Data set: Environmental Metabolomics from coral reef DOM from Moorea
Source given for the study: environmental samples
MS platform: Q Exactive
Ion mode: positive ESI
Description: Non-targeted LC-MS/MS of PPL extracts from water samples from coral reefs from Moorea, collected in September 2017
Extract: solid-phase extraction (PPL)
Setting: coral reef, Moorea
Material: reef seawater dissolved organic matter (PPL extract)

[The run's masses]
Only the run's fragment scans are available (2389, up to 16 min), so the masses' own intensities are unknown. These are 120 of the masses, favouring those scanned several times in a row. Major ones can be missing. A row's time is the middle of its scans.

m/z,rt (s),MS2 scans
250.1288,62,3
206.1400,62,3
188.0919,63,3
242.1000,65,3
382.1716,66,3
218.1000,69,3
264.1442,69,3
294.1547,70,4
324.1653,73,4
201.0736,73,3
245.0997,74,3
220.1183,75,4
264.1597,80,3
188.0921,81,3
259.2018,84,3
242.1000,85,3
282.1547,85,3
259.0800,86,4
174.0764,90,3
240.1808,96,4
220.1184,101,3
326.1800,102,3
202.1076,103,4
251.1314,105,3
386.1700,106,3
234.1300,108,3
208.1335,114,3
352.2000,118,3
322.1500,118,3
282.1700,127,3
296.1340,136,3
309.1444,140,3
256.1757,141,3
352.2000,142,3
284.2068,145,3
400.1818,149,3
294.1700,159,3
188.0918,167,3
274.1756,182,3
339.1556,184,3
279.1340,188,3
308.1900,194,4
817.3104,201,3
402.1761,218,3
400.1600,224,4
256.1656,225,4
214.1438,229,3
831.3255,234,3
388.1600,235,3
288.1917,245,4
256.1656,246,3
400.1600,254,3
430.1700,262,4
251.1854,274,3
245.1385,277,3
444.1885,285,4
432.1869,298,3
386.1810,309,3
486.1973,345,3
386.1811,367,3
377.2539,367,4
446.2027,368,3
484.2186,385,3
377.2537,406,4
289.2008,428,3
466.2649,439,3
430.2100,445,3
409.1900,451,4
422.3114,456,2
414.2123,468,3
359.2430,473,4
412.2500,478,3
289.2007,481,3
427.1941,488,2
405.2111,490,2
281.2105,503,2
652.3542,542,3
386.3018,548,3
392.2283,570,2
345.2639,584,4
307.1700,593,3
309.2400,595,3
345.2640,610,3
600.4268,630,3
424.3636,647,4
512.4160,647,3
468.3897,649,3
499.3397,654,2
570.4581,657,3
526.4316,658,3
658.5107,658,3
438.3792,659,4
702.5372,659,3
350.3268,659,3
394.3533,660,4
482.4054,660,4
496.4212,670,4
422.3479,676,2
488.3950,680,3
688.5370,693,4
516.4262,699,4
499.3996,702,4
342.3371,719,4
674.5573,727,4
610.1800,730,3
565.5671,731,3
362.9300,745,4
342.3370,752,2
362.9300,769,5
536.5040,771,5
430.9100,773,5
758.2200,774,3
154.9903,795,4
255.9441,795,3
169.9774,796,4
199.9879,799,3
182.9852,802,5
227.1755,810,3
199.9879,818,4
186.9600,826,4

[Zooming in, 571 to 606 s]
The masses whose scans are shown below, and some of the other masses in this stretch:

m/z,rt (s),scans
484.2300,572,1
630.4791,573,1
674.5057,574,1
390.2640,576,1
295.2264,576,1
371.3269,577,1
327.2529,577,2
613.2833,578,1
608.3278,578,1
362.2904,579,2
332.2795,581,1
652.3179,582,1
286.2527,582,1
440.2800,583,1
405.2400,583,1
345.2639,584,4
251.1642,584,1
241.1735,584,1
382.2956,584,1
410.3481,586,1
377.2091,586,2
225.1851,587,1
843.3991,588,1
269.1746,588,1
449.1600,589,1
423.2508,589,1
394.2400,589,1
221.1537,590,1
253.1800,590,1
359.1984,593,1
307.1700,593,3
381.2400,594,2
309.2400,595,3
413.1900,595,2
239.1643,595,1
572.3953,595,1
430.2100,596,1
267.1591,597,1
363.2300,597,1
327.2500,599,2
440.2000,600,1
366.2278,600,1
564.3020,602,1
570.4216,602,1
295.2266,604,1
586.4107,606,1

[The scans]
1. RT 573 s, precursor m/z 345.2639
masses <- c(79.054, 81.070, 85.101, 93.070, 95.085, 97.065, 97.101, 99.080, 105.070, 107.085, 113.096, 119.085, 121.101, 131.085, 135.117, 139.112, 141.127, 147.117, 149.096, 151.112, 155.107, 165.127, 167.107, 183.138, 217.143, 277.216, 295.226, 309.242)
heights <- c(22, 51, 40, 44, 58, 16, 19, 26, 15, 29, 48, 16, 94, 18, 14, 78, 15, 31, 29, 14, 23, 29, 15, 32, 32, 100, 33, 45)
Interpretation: A weak lead: FA 18:1;O3 methyl ester, C19H36O5, [M+H]+.
Assigned peaks: 79.054 C6H7+; 81.070 C6H9+; 85.101 C6H13+; 93.070 C7H9+; 95.085 C7H11+; 97.065 C6H9O+; 97.101 C7H13+; 99.080 C6H11O+; 105.070 C8H9+; 107.085 C8H11+; 113.096 C7H13O+; 119.085 C9H11+; 121.101 C9H13+; 131.085 C10H11+; 135.117 C10H15+; 139.112 C9H15O+; 141.127 C9H17O+; 147.117 C11H15+; 149.096 C10H13O+; 151.112 C10H15O+; 155.107 C9H15O2+ (loss of C10H22O3); 165.127 C11H17O+; 167.107 C10H15O2+; 183.138 C11H19O2+ (loss of C8H18O3); 217.143 C11H21O4+ (loss of C8H16O); 277.216 C18H29O2+; 295.226 C18H31O3+; 309.242 C19H33O3+ (loss of 2 H2O)

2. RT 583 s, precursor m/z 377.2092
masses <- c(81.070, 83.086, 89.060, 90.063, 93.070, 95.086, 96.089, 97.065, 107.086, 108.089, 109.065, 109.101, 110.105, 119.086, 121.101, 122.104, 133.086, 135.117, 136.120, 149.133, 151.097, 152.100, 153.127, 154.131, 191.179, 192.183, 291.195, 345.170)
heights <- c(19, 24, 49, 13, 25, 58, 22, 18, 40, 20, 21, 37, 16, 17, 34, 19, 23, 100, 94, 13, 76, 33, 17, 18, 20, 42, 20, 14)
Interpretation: Low-mass fragments fit 153.127 C10H17O+, 151.097 C6H15O4+, 149.133 C11H17+, 135.117 C10H15+, 133.086 C6H13O3+, 121.101 C9H13+, 119.086 C9H11+, 109.101 C8H13+, 109.065 C7H9O+, 107.086 C8H11+, 97.065 C6H9O+, 95.086 C7H11+, 93.070 C7H9+, 89.060 C4H9O2+, 83.086 C6H11+, 81.070 C6H9+. Commonly read as 133.086 (polyethylene glycol unit), 89.060 (polyethylene glycol unit), though other structures fit.

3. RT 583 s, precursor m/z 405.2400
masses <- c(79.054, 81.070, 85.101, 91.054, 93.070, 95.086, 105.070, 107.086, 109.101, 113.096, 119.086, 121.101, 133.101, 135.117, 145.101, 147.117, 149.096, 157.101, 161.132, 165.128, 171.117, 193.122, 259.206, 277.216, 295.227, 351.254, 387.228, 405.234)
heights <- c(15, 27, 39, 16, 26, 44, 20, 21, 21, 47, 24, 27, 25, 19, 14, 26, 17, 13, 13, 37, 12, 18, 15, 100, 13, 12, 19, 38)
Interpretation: Candidate ion formulas, none certain: C20H38O6P+, score 0.74; C22H33N2O5+, score 0.17. Top candidate: [M+H]+ of C20H37O6P. If C20H38O6P+: fragment formulas: 295.227 C18H31O3+, 277.216 C18H29O2+, 259.206 C18H27O+, 193.122 C12H17O2+, 171.117 C13H15+, 165.128 C11H17O+, 161.132 C12H17+, 157.101 C12H13+, 149.096 C10H13O+, 147.117 C11H15+, 145.101 C11H13+, 135.117 C10H15+, 133.101 C10H13+, 121.101 C9H13+, 119.086 C9H11+, 113.096 C7H13O+, 109.101 C8H13+, 107.086 C8H11+, 105.070 C8H9+, 95.086 C7H11+, 93.070 C7H9+, 91.054 C7H7+, 85.101 C6H13+, 81.070 C6H9+, 79.054 C6H7+. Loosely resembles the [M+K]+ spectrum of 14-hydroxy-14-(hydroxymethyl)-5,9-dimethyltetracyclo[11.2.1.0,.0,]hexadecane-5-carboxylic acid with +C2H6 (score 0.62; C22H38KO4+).

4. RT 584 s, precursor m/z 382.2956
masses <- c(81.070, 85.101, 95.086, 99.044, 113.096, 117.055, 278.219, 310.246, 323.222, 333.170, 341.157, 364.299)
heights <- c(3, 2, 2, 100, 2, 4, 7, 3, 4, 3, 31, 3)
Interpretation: Best ion formula, uncertain: C22H40NO4+.
Assigned peaks: 99.044 C5H7O2+

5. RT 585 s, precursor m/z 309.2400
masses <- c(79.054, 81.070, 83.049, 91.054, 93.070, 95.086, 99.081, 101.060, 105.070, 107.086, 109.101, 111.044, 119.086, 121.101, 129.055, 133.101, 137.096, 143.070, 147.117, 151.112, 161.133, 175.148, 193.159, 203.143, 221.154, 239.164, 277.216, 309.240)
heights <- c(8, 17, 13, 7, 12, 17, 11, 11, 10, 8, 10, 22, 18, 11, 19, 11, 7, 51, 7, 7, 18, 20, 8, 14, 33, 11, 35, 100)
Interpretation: Low-mass fragments fit 109.101 C8H13+, 107.086 C8H11+, 105.070 C8H9+, 101.060 C5H9O2+, 99.081 C6H11O+, 95.086 C7H11+, 93.070 C7H9+, 91.054 C7H7+, 83.049 C5H7O+, 81.070 C6H9+, 79.054 C6H7+.

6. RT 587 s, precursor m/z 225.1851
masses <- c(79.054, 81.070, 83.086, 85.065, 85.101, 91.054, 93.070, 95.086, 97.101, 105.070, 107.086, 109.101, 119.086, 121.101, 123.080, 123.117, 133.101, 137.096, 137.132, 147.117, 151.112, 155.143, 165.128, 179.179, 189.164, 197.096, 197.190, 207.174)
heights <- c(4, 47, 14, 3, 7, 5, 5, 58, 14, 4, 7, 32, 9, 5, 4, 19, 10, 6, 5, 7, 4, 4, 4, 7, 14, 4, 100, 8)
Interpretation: Composition C14H25O2+; not identified further. Class: Fatty Acyls.
Assigned peaks: 81.070 C6H9+ (loss of C8H16O2); 83.086 C6H11+ (loss of C8H14O2); 85.101 C6H13+ (loss of C8H12O2); 91.054 C7H7+; 93.070 C7H9+ (loss of C7H16O2); 95.086 C7H11+ (loss of C7H14O2); 97.101 C7H13+ (loss of C7H12O2); 105.070 C8H9+; 107.086 C8H11+ (loss of C6H14O2); 109.101 C8H13+ (loss of C6H12O2); 119.086 C9H11+; 121.101 C9H13+ (loss of C5H12O2); 123.117 C9H15+ (loss of C5H10O2); 137.096 C9H13O+ (loss of C5H12O); 137.132 C10H17+ (loss of C4H8O2); 147.117 C11H15+; 151.112 C10H15O+ (loss of C4H10O); 179.179 C13H23+ (loss of CH2O2); 189.164 C14H21+ (loss of 2 H2O); 197.190 C13H25O+ (loss of CO); 207.174 C14H23O+ (loss of H2O)

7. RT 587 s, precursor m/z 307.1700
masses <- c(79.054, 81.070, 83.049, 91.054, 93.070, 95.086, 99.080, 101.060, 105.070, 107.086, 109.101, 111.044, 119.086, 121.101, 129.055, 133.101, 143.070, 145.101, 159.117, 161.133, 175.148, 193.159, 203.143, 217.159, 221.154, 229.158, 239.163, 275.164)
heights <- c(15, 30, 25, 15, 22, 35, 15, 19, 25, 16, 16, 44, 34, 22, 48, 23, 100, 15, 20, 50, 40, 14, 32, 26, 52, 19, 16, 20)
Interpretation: Low-mass fragments fit 161.133 C12H17+, 159.117 C12H15+, 145.101 C11H13+, 143.070 C7H11O3+, 133.101 C10H13+, 129.055 C6H9O3+, 121.101 C9H13+, 119.086 C9H11+, 111.044 C6H7O2+, 109.101 C8H13+, 107.086 C8H11+, 105.070 C8H9+, 101.060 C5H9O2+, 99.080 C6H11O+, 95.086 C7H11+, 93.070 C7H9+, 91.054 C7H7+, 83.049 C5H7O+, 81.070 C6H9+, 79.054 C6H7+. Commonly read as 91.054 (benzyl or tropylium), though other structures fit.

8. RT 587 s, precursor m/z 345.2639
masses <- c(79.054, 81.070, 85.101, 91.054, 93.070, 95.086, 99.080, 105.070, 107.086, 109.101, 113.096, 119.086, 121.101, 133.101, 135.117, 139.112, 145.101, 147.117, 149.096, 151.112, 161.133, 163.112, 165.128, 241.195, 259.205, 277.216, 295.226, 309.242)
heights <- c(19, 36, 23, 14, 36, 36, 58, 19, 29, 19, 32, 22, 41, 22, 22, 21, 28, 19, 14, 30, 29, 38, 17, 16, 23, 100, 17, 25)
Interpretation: A weak lead: FA 18:1;O3 methyl ester, C19H36O5, [M+H]+.
Assigned peaks: 79.054 C6H7+; 81.070 C6H9+; 85.101 C6H13+; 91.054 C7H7+; 93.070 C7H9+; 95.086 C7H11+; 99.080 C6H11O+; 105.070 C8H9+; 107.086 C8H11+; 109.101 C8H13+; 113.096 C7H13O+; 119.086 C9H11+; 121.101 C9H13+; 133.101 C10H13+; 135.117 C10H15+; 139.112 C9H15O+; 145.101 C11H13+; 147.117 C11H15+; 149.096 C10H13O+; 151.112 C10H15O+; 161.133 C12H17+; 163.112 C11H15O+; 165.128 C11H17O+; 241.195 C18H25+; 259.205 C18H27O+; 277.216 C18H29O2+; 295.226 C18H31O3+; 309.242 C19H33O3+ (loss of 2 H2O)

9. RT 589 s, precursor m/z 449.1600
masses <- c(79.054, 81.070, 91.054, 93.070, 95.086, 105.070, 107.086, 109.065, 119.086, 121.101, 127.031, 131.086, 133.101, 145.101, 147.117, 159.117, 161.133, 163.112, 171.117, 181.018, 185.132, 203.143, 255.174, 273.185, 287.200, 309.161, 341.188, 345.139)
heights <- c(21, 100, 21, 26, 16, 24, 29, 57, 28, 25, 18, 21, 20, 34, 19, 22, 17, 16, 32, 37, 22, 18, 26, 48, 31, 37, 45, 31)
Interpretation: Low-mass fragments fit 171.117 C13H15+, 163.112 C11H15O+, 161.133 C12H17+, 159.117 C12H15+, 147.117 C11H15+, 145.101 C11H13+, 133.101 C10H13+, 131.086 C10H11+, 121.101 C9H13+, 119.086 C9H11+, 109.065 C7H9O+, 107.086 C8H11+, 105.070 C8H9+, 95.086 C7H11+, 93.070 C7H9+, 91.054 C7H7+, 81.070 C6H9+, 79.054 C6H7+. Commonly read as 91.054 (benzyl or tropylium), though other structures fit.

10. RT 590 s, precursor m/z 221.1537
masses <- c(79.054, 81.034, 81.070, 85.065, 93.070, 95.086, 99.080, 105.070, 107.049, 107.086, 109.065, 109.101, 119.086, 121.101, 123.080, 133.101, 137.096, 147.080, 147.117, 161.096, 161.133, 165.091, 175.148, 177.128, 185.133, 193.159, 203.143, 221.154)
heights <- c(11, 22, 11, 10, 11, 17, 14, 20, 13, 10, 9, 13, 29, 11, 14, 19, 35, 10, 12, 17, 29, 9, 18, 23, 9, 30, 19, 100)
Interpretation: Composition C14H21O2+; not identified further.
Assigned peaks: 79.054 C6H7+ (loss of C8H14O2); 81.034 C5H5O+ (loss of C9H16O); 81.070 C6H9+ (loss of C8H12O2); 85.065 C5H9O+ (loss of C9H12O); 93.070 C7H9+ (loss of C7H12O2); 95.086 C7H11+ (loss of C7H10O2); 99.080 C6H11O+ (loss of C8H10O); 105.070 C8H9+ (loss of C6H12O2); 107.049 C7H7O+ (loss of C7H14O); 107.086 C8H11+ (loss of C6H10O2); 109.065 C7H9O+ (loss of C7H12O); 109.101 C8H13+ (loss of C6H8O2); 119.086 C9H11+ (loss of C5H10O2); 121.101 C9H13+ (loss of C5H8O2); 123.080 C8H11O+ (loss of C6H10O); 133.101 C10H13+ (loss of C4H8O2); 137.096 C9H13O+ (loss of C5H8O); 147.080 C10H11O+ (loss of C4H10O); 147.117 C11H15+ (loss of C3H6O2); 161.096 C11H13O+ (loss of C3H8O); 161.133 C12H17+ (loss of C2H4O2); 165.091 C10H13O2+ (loss of C4H8); 175.148 C13H19+ (loss of CH2O2); 177.128 C12H17O+ (loss of C2H4O); 185.133 C14H17+ (loss of 2 H2O); 193.159 C13H21O+ (loss of CO); 203.143 C14H19O+ (loss of H2O); 221.154 C14H21O2+ precursor

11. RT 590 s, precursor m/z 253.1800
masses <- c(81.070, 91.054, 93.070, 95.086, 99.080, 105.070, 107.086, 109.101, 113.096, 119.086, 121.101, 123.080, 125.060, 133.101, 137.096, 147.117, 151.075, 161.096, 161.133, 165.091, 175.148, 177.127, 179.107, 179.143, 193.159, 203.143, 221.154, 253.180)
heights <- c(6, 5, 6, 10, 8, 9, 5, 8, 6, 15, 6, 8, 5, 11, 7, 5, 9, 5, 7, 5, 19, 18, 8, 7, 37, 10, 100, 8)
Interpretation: Ion C15H25O3+, likely [M+H]+ of C15H24O3; structure open. Class: Fatty Acyls.
Assigned peaks: 81.070 C6H9+ (loss of C9H16O3); 91.054 C7H7+ (loss of C8H18O3); 93.070 C7H9+ (loss of C8H16O3); 95.086 C7H11+ (loss of C8H14O3); 99.080 C6H11O+ (loss of C9H14O2); 105.070 C8H9+ (loss of C7H16O3); 107.086 C8H11+ (loss of C7H14O3); 109.101 C8H13+ (loss of C7H12O3); 113.096 C7H13O+ (loss of C8H12O2); 119.086 C9H11+ (loss of C6H14O3); 121.101 C9H13+ (loss of C6H12O3); 123.080 C8H11O+ (loss of C7H14O2); 125.060 C7H9O2+ (loss of C8H16O); 133.101 C10H13+ (loss of C5H12O3); 137.096 C9H13O+ (loss of C6H12O2); 147.117 C11H15+ (loss of C4H10O3); 151.075 C9H11O2+ (loss of C6H14O); 161.133 C12H17+ (loss of C3H8O3); 165.091 C10H13O2+ (loss of C5H12O); 175.148 C13H19+ (loss of C2H6O3); 177.127 C12H17O+ (loss of C3H8O2); 179.107 C11H15O2+ (loss of C4H10O); 179.143 C12H19O+ (loss of C3H6O2); 193.159 C13H21O+ (loss of C2H4O2); 203.143 C14H19O+; 221.154 C14H21O2+ (loss of CH4O); 253.180 C15H25O3+ precursor

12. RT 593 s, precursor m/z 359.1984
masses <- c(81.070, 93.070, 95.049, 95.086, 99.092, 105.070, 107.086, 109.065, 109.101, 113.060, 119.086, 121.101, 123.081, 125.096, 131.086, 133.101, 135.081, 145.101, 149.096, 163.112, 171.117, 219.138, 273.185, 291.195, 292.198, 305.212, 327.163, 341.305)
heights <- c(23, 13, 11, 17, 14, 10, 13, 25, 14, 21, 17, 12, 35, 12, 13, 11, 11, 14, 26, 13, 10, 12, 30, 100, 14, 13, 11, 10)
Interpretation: Best ion formula, uncertain: C20H32KO3+.
Assigned peaks: 81.070 C6H9+; 93.070 C7H9+; 95.049 C6H7O+; 95.086 C7H11+; 105.070 C8H9+; 107.086 C8H11+; 109.065 C7H9O+; 109.101 C8H13+; 113.060 C6H9O2+; 119.086 C9H11+; 121.101 C9H13+; 123.081 C8H11O+; 125.096 C8H13O+; 131.086 C10H11+; 133.101 C10H13+; 135.081 C9H11O+; 145.101 C11H13+; 149.096 C10H13O+; 163.112 C11H15O+ (loss of C9H17KO2); 171.117 C13H15+; 219.138 C14H19O2+ (loss of C6H13KO); 273.185 C18H25O2+; 291.195 C18H27O3+ (loss of C2H5K); 305.212 C19H29O3+ (loss of CH3K)

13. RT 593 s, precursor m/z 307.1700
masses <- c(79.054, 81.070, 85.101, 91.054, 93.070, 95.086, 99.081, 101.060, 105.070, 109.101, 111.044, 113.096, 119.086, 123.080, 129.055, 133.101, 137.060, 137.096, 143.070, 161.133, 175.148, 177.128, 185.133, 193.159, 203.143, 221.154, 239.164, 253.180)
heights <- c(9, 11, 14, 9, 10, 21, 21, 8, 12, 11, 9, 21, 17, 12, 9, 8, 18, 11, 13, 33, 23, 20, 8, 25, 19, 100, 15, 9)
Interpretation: Low-mass fragments fit 161.133 C12H17+, 143.070 C7H11O3+, 137.096 C9H13O+, 137.060 C8H9O2+, 133.101 C10H13+, 129.055 C6H9O3+, 123.080 C8H11O+, 119.086 C9H11+, 113.096 C7H13O+, 111.044 C6H7O2+, 109.101 C8H13+, 105.070 C8H9+, 101.060 C5H9O2+, 99.081 C6H11O+, 95.086 C7H11+, 93.070 C7H9+, 91.054 C7H7+, 85.101 C6H13+, 81.070 C6H9+, 79.054 C6H7+. Candidate ion formulas, none certain: C21H23O2+, score 0.38.

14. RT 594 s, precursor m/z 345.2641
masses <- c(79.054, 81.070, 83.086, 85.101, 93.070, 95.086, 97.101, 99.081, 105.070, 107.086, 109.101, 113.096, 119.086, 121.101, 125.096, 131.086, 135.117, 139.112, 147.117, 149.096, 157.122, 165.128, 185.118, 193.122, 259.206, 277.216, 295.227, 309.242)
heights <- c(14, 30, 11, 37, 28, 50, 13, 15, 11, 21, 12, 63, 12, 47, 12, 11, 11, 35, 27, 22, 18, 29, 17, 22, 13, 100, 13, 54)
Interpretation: A weak lead: FA 18:1;O3 methyl ester, C19H36O5, [M+H]+.
Assigned peaks: 79.054 C6H7+; 81.070 C6H9+; 83.086 C6H11+; 85.101 C6H13+; 93.070 C7H9+; 95.086 C7H11+; 97.101 C7H13+; 99.081 C6H11O+; 105.070 C8H9+; 107.086 C8H11+; 109.101 C8H13+; 113.096 C7H13O+; 119.086 C9H11+; 121.101 C9H13+; 125.096 C8H13O+; 131.086 C10H11+; 135.117 C10H15+; 139.112 C9H15O+; 147.117 C11H15+; 149.096 C10H13O+; 157.122 C9H17O2+ (loss of C10H20O3); 165.128 C11H17O+; 185.118 C10H17O3+ (loss of C9H20O2); 259.206 C18H27O+; 277.216 C18H29O2+; 295.227 C18H31O3+; 309.242 C19H33O3+ (loss of 2 H2O)

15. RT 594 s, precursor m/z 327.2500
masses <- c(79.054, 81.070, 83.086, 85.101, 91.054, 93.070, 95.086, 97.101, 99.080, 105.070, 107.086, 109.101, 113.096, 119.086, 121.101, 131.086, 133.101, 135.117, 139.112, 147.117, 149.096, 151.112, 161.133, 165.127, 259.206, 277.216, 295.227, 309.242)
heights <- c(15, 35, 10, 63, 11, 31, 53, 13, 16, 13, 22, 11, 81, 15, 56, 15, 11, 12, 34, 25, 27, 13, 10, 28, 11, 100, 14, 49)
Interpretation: Low-mass fragments fit 121.101 C9H13+, 119.086 C9H11+, 113.096 C7H13O+, 109.101 C8H13+, 107.086 C8H11+, 105.070 C8H9+, 99.080 C6H11O+, 97.101 C7H13+, 95.086 C7H11+, 93.070 C7H9+, 91.054 C7H7+, 85.101 C6H13+, 83.086 C6H11+, 81.070 C6H9+, 79.054 C6H7+.

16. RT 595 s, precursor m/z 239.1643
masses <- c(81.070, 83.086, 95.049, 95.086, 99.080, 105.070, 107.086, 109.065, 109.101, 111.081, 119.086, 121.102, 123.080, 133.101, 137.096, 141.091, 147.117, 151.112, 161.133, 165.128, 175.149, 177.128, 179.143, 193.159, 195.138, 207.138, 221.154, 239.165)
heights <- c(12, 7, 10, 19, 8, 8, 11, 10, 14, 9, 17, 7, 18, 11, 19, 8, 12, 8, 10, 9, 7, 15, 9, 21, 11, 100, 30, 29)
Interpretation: Composition C14H23O3+; not identified further.
Assigned peaks: 81.070 C6H9+ (loss of C8H14O3); 83.086 C6H11+ (loss of C8H12O3); 95.049 C6H7O+ (loss of C8H16O2); 95.086 C7H11+ (loss of C7H12O3); 99.080 C6H11O+ (loss of C8H12O2); 105.070 C8H9+ (loss of C6H14O3); 107.086 C8H11+ (loss of C6H12O3); 109.065 C7H9O+ (loss of C7H14O2); 109.101 C8H13+ (loss of C6H10O3); 111.081 C7H11O+ (loss of C7H12O2); 119.086 C9H11+ (loss of C5H12O3); 121.102 C9H13+ (loss of C5H10O3); 123.080 C8H11O+ (loss of C6H12O2); 133.101 C10H13+ (loss of C4H10O3); 137.096 C9H13O+ (loss of C5H10O2); 141.091 C8H13O2+ (loss of C6H10O); 147.117 C11H15+ (loss of C3H8O3); 151.112 C10H15O+ (loss of C4H8O2); 161.133 C12H17+ (loss of C2H6O3); 165.128 C11H17O+ (loss of C3H6O2); 175.149 C13H19+ (loss of CH2O2 + H2O); 177.128 C12H17O+ (loss of C2H6O2); 179.143 C12H19O+ (loss of C2H4O2); 193.159 C13H21O+ (loss of CH2O2); 195.138 C12H19O2+ (loss of C2H4O); 207.138 C13H19O2+ (loss of CH4O); 221.154 C14H21O2+ (loss of H2O); 239.165 C14H23O3+ precursor

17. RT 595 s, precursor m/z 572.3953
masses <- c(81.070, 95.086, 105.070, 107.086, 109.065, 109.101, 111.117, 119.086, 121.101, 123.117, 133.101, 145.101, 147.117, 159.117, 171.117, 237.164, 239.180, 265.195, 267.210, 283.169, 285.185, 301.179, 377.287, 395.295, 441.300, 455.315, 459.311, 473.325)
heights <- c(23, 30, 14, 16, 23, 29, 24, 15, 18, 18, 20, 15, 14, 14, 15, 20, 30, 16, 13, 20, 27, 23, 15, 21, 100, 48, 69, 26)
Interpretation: Composition C34H54NO6+; not identified further.
Assigned peaks: 81.070 C6H9+; 95.086 C7H11+; 105.070 C8H9+; 107.086 C8H11+; 109.065 C7H9O+; 109.101 C8H13+; 111.117 C8H15+; 119.086 C9H11+; 121.101 C9H13+; 123.117 C9H15+; 133.101 C10H13+; 145.101 C11H13+; 147.117 C11H15+; 159.117 C12H15+; 171.117 C13H15+; 237.164 C18H21+; 239.180 C18H23+; 265.195 C20H25+; 267.210 C20H27+; 283.169 C19H23O2+; 285.185 C19H25O2+; 301.179 C19H25O3+; 395.295 C27H39O2+ (loss of C7H15NO4); 441.300 C28H41O4+ (loss of C6H13NO2); 455.315 C29H43O4+ (loss of C5H11NO2); 459.311 C28H43O5+ (loss of C6H11NO)

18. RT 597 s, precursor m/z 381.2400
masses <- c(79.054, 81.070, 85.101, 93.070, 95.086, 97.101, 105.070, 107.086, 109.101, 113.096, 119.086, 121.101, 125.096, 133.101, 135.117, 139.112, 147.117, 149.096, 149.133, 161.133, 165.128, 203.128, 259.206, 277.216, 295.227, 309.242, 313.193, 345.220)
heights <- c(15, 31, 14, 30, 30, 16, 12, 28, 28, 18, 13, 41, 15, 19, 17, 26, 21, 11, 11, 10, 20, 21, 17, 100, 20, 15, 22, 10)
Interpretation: Low-mass fragments fit 165.128 C11H17O+, 161.133 C12H17+, 149.133 C11H17+, 149.096 C10H13O+, 147.117 C11H15+, 139.112 C9H15O+, 135.117 C10H15+, 133.101 C10H13+, 125.096 C8H13O+, 121.101 C9H13+, 119.086 C9H11+, 113.096 C7H13O+, 109.101 C8H13+, 107.086 C8H11+, 105.070 C8H9+, 97.101 C7H13+, 95.086 C7H11+, 93.070 C7H9+, 85.101 C6H13+, 81.070 C6H9+, 79.054 C6H7+. Candidate ion formulas, none certain: C18H38O6P+, score 0.25.

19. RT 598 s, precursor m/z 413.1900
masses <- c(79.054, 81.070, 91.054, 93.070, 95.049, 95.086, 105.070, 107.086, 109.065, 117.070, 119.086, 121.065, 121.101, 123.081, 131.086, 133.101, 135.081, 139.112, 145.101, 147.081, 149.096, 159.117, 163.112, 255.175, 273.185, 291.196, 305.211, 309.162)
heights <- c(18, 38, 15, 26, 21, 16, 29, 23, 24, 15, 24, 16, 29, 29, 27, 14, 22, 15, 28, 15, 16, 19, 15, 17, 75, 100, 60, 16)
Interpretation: Low-mass fragments fit 163.112 C11H15O+, 159.117 C12H15+, 149.096 C10H13O+, 145.101 C11H13+, 139.112 C9H15O+, 135.081 C9H11O+, 133.101 C10H13+, 131.086 C10H11+, 123.081 C8H11O+, 121.101 C9H13+, 121.065 C8H9O+, 119.086 C9H11+, 117.070 C9H9+, 109.065 C7H9O+, 107.086 C8H11+, 105.070 C8H9+, 95.086 C7H11+, 95.049 C6H7O+, 93.070 C7H9+, 91.054 C7H7+, 81.070 C6H9+, 79.054 C6H7+.

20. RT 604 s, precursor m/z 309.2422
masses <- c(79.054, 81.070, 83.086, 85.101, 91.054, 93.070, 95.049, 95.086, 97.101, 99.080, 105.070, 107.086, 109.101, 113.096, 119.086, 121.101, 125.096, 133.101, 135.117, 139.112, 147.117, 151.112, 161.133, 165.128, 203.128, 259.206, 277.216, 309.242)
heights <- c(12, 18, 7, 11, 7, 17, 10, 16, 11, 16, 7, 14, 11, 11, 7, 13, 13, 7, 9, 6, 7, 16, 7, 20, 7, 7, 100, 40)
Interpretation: Composition C19H33O3+; not identified further.
Assigned peaks: 79.054 C6H7+; 81.070 C6H9+; 83.086 C6H11+; 85.101 C6H13+; 91.054 C7H7+; 93.070 C7H9+; 95.049 C6H7O+; 95.086 C7H11+; 97.101 C7H13+; 99.080 C6H11O+; 105.070 C8H9+; 107.086 C8H11+; 109.101 C8H13+; 113.096 C7H13O+ (loss of C12H20O2); 119.086 C9H11+ (loss of C10H22O3); 121.101 C9H13+ (loss of C10H20O3); 125.096 C8H13O+ (loss of C11H20O2); 133.101 C10H13+ (loss of C9H20O3); 135.117 C10H15+ (loss of C9H18O3); 139.112 C9H15O+ (loss of C10H18O2); 147.117 C11H15+ (loss of C8H18O3); 151.112 C10H15O+ (loss of C9H18O2); 161.133 C12H17+ (loss of C7H16O3); 165.128 C11H17O+ (loss of C8H16O2); 259.206 C18H27O+; 277.216 C18H29O2+ (loss of CH4O); 309.242 C19H33O3+ precursor

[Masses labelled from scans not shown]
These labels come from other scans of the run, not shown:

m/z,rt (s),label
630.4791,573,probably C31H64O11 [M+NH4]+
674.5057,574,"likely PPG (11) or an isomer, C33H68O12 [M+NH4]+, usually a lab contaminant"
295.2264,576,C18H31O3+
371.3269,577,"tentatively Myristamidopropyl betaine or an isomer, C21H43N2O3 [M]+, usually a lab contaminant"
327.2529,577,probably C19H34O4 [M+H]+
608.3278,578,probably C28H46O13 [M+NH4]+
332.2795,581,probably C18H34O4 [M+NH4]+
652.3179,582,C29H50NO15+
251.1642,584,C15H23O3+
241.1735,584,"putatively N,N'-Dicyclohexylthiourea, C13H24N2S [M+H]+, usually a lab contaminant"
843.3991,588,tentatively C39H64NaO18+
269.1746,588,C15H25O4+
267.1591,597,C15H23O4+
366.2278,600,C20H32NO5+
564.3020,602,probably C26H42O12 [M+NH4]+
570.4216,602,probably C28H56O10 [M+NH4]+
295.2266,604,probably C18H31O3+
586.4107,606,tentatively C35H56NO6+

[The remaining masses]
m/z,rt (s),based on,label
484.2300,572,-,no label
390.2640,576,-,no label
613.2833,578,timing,probably [M+Na]+ of the molecule that gives 608.3278 (C28H46O13)
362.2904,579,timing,probably [M+NH4]+ of the molecule that gives 345.2639 (tentatively FA 18:1;O3 methyl ester)
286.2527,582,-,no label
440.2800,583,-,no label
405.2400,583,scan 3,no label
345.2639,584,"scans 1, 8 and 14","tentatively FA 18:1;O3 methyl ester, C19H36O5 [M+H]+"
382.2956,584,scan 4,tentatively C22H40NO4+
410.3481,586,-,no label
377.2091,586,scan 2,no label
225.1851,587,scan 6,C14H25O2+
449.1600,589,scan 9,no label
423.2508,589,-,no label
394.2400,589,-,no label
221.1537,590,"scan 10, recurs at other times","C14H21O2+ (perhaps background, or a peak's tail)"
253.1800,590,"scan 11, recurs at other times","probably C15H24O3 [M+H]+ (perhaps background, or a peak's tail)"
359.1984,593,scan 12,tentatively C20H32KO3+
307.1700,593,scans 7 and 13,no label
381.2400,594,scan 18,no label
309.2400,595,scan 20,C19H33O3+
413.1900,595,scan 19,no label
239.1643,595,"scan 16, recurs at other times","C14H23O3+ (perhaps background, or a peak's tail)"
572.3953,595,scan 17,C34H54NO6+
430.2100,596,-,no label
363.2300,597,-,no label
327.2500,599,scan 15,no label
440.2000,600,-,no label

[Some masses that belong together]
- At 578 s, 2 masses probably come from one molecule, C28H46O13: 608.3278 [M+NH4]+ and 613.2833 [M+Na]+.
- At 584 s, 2 masses probably come from one molecule, tentatively FA 18:1;O3 methyl ester (C19H36O5): 345.2639 [M+H]+ and 362.2904 [M+NH4]+.